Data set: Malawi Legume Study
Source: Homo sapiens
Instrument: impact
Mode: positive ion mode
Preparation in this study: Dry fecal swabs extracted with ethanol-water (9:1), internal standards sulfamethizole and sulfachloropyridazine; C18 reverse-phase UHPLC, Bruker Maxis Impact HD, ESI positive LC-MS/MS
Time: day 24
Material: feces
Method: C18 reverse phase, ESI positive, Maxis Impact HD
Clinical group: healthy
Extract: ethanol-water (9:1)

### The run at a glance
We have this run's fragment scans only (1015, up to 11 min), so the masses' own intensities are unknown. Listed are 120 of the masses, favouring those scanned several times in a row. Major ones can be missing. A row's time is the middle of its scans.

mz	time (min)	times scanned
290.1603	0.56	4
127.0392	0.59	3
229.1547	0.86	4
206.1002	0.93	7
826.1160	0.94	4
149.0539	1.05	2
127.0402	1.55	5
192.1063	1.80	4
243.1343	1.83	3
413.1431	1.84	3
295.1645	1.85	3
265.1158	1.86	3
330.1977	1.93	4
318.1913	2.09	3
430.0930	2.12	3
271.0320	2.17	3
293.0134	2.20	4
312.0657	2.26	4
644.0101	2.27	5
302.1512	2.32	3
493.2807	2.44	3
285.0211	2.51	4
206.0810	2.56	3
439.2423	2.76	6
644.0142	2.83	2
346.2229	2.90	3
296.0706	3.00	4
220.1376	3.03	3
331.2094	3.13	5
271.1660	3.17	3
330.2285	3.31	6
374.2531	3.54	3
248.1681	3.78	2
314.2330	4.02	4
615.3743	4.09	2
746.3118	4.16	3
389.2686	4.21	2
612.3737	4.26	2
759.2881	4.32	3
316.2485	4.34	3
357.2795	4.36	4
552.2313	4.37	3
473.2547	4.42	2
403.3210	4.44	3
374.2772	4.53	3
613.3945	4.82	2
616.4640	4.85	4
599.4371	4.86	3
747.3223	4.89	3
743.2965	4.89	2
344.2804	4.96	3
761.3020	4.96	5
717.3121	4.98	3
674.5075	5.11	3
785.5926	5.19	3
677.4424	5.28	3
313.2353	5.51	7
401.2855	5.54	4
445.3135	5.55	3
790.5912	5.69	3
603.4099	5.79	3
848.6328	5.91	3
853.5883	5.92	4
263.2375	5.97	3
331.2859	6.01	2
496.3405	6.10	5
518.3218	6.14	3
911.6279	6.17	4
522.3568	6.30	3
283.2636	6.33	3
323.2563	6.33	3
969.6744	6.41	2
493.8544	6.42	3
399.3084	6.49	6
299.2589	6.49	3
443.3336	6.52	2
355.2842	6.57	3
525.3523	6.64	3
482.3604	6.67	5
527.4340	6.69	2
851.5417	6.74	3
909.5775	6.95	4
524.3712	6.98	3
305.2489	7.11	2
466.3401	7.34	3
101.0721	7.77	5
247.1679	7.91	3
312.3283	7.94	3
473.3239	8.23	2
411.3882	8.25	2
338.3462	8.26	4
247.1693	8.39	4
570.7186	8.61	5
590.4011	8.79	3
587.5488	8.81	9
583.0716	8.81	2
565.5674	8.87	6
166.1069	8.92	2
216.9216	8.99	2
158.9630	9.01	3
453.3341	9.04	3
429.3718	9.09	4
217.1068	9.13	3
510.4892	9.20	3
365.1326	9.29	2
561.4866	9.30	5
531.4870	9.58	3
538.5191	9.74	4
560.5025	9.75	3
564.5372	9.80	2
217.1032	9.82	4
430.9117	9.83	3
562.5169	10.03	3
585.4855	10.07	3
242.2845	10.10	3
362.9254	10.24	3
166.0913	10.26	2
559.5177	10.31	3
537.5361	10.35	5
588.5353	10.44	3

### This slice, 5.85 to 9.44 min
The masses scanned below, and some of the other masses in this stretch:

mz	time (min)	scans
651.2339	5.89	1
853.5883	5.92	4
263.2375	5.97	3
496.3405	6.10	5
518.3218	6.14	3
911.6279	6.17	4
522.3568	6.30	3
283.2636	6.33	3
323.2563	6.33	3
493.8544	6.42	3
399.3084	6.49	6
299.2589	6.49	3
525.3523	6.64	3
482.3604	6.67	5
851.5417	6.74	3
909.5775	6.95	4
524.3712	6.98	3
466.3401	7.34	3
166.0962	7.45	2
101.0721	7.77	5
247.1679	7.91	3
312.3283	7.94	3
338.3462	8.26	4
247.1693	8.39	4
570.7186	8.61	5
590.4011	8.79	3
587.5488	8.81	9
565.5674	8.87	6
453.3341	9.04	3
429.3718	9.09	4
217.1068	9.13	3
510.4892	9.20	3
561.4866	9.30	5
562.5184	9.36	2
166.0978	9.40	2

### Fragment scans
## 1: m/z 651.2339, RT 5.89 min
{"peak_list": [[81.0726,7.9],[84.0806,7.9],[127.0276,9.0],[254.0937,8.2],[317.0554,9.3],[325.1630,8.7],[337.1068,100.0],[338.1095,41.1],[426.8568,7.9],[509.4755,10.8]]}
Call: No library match. Formula: undetermined. Small ions: 84.0806 C5H10N+.

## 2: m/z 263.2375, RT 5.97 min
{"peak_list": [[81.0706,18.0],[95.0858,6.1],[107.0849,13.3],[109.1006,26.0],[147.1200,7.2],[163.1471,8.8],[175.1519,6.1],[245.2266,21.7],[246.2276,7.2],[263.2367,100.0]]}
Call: Ion formula C18H31O+; adduct and structure open.
Peaks: 263.2367 C18H31O+ precursor; 245.2266 C18H29+ (loss of H2O); 163.1471 C12H19+; 109.1006 C8H13+; 107.0849 C8H11+; 95.0858 C7H11+; 81.0706 C6H9+

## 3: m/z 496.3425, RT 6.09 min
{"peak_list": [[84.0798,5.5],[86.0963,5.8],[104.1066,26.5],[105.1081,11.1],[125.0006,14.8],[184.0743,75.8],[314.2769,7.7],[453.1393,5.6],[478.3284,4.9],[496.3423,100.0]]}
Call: [M+H]+ of LPC 16:0, C24H50NO7P (rule-based lipid annotation).
Peaks: 496.3423 C24H51NO7P+ precursor; 478.3284 C24H49NO6P+ (loss of H2O); 125.0006 C2H6O4P+; 104.1066 C5H14NO+; 86.0963 C5H12N+; 84.0798 C5H10N+

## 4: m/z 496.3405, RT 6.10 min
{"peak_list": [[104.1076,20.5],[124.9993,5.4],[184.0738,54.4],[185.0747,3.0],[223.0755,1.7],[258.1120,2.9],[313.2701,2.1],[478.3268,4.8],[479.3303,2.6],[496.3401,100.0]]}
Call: Level 3: LPC 16:0 | C24H50NO7P | [M+H]+.
Peaks: 496.3401 C24H51NO7P+ precursor; 478.3268 C24H49NO6P+ (loss of H2O); 184.0738 C5H15NO4P+; 124.9993 C2H6O4P+; 104.1076 C5H14NO+

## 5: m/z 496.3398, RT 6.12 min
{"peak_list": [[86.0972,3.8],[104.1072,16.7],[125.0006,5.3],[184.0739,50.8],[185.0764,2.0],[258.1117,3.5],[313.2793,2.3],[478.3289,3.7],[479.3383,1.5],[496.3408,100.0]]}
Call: Level 3: LPC 16:0 | C24H50NO7P | [M+H]+.
Peaks: 496.3408 C24H51NO7P+ precursor; 478.3289 C24H49NO6P+ (loss of H2O); 184.0739 C5H15NO4P+; 125.0006 C2H6O4P+; 104.1072 C5H14NO+; 86.0972 C5H12N+

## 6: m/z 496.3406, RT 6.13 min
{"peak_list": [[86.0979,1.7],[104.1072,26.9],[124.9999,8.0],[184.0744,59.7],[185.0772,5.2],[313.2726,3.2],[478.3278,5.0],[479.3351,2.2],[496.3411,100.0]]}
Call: [M+H]+ of LPC 16:0, C24H50NO7P (rule-based lipid annotation).
Peaks: 496.3411 C24H51NO7P+ precursor; 478.3278 C24H49NO6P+ (loss of H2O); 313.2726 C19H37O3+; 124.9999 C2H6O4P+; 104.1072 C5H14NO+

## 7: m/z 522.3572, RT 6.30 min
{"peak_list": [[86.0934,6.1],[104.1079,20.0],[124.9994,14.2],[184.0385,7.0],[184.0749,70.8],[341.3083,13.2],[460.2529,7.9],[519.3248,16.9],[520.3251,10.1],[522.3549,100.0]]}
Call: Ion formula C26H53NO7P+; adduct and structure open. Likely class: Glycerophospholipids.
Peaks: 522.3549 C26H53NO7P+ precursor; 184.0749 C12H10NO+; 124.9994 C2H6O4P+; 104.1079 C5H14NO+

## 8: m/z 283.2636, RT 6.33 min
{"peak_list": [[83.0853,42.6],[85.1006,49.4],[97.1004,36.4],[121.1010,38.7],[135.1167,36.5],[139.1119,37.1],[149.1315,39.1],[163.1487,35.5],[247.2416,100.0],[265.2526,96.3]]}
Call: Ion formula C18H35O2+; adduct and structure open.
Peaks: 265.2526 C18H33O+ (loss of H2O); 247.2416 C18H31+ (loss of 2 H2O); 149.1315 C11H17+; 139.1119 C9H15O+; 135.1167 C10H15+; 121.1010 C9H13+; 97.1004 C7H13+; 85.1006 C6H13+; 83.0853 C6H11+

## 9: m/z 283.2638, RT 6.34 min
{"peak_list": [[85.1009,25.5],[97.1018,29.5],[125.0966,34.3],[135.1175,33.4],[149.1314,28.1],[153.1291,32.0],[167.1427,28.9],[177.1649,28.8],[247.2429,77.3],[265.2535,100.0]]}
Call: Ion formula C18H35O2+; adduct and structure open.
Peaks: 265.2535 C18H33O+ (loss of H2O); 247.2429 C18H31+ (loss of 2 H2O); 167.1427 C11H19O+; 149.1314 C11H17+; 135.1175 C10H15+; 125.0966 C8H13O+; 97.1018 C7H13+; 85.1009 C6H13+

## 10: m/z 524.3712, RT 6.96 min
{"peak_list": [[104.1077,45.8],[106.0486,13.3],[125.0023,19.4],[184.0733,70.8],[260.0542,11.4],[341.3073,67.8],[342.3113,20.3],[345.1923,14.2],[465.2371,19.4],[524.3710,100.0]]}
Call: Level 3: LPC 18:0 | C26H54NO7P | [M+H]+.
Peaks: 524.3710 C26H55NO7P+ precursor; 184.0733 C5H15NO4P+; 106.0486 C3H8NO3+; 104.1077 C5H14NO+

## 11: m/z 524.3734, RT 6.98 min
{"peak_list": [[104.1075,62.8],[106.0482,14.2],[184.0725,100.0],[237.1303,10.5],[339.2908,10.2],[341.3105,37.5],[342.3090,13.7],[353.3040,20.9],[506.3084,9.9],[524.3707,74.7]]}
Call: Lipid: LPC 18:0 (C26H54NO7P, [M+H]+).
Peaks: 524.3707 C26H55NO7P+ precursor; 353.3040 C22H41O3+; 339.2908 C21H39O3+; 184.0725 C5H15NO4P+; 104.1075 C5H14NO+

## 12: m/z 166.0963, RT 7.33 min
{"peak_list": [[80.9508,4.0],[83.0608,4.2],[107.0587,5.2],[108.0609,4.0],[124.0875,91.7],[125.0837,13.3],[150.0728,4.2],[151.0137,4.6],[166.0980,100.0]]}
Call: C8H12N3O+; most likely C8H11N3O as [M+H]+. No structure assigned.
Peaks: 166.0980 C8H12N3O+ precursor; 124.0875 C6H10N3+ (loss of C2H2O); 83.0608 C4H7N2+ (loss of C4H5NO)

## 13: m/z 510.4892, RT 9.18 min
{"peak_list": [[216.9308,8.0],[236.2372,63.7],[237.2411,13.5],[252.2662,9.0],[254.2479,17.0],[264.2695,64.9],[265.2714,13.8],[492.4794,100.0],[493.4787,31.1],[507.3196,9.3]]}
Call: Level 3: Cer 32:1;O2 | C32H63NO3 | [M+H]+. Only the total of carbons and double bonds is known.
Peaks: 492.4794 C32H62NO2+ (loss of H2O); 264.2695 C18H34N+; 254.2479 C16H32NO+; 236.2372 C16H30N+

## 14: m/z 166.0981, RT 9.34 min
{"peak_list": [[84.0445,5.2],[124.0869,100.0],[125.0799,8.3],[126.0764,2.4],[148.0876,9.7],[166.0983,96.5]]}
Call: C8H12N3O+; most likely C8H11N3O as [M+H]+. No structure assigned. Likely class: Organonitrogen compounds.
Peaks: 166.0983 C8H12N3O+ precursor; 148.0876 C8H10N3+ (loss of H2O); 124.0869 C6H10N3+ (loss of C2H2O); 84.0445 C4H6NO+ (loss of C4H6N2)
Chance of each structure for C8H11N3O [M+H]+: N-(4,6-dimethylpyrimidin-2-yl)acetamide, CC(=O)Nc1nc(C)cc(C)n1 (5%); N-(2,5-dimethylpyrimidin-4-yl)acetamide, CC(=O)Nc1nc(C)ncc1C (in silico) (5%); other (90%)

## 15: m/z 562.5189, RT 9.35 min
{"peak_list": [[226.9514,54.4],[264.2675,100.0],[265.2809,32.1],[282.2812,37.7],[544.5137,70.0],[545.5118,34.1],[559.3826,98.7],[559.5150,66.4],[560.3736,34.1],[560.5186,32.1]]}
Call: Cer 18:1;O2/18:2, C36H67NO3, [M+H]+; ceramide by its class-specific fragments. Double-bond positions are not determined.
Peaks: 282.2812 C18H36NO+; 264.2675 C18H34N+

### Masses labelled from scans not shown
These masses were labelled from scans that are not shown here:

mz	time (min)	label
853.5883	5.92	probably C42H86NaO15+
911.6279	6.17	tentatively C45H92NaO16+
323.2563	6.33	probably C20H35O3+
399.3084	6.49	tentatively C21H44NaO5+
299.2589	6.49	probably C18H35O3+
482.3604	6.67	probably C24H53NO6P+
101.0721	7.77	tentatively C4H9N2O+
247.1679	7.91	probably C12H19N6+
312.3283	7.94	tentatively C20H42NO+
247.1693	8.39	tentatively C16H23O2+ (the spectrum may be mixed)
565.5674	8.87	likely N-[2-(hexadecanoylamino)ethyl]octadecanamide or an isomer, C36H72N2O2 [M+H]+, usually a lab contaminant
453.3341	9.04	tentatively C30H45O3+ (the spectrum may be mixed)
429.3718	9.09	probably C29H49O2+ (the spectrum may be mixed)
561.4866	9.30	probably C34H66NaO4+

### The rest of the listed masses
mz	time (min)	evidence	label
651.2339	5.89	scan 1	no label
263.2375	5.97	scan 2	C18H31O+
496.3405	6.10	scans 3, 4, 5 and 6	LPC 16:0, C24H50NO7P [M+H]+
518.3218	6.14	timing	probably [M+Na]+ of the molecule that gives 496.3405 (LPC 16:0)
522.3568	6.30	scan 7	C26H53NO7P+
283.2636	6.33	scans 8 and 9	C18H35O2+
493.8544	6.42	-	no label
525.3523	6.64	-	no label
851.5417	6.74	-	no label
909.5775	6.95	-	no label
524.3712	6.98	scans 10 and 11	LPC 18:0, C26H54NO7P [M+H]+
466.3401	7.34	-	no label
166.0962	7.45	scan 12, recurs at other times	probably C8H11N3O [M+H]+ (perhaps background, or a peak's tail)
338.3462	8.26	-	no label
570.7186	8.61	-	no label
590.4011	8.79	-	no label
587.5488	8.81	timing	probably [M+Na]+ of the molecule that gives 565.5674 (likely N-[2-(hexadecanoylamino)ethyl]octadecanamide or an isomer), usually a lab contaminant
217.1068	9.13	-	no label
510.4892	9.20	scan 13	Cer 32:1;O2, C32H63NO3 [M+H]+
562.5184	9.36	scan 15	Cer 18:1;O2/18:2, C36H67NO3 [M+H]+
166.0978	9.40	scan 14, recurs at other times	probably C8H11N3O [M+H]+ (perhaps background, or a peak's tail)

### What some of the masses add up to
- At 6.10 min, 2 masses probably come from one molecule, LPC 16:0 (C24H50NO7P): 496.3405 [M+H]+ and 518.3218 [M+Na]+.
- At 8.87 min, 2 masses probably come from one molecule, likely N-[2-(hexadecanoylamino)ethyl]octadecanamide or an isomer (C36H72N2O2), usually a lab contaminant: 565.5674 [M+H]+ and 587.5488 [M+Na]+.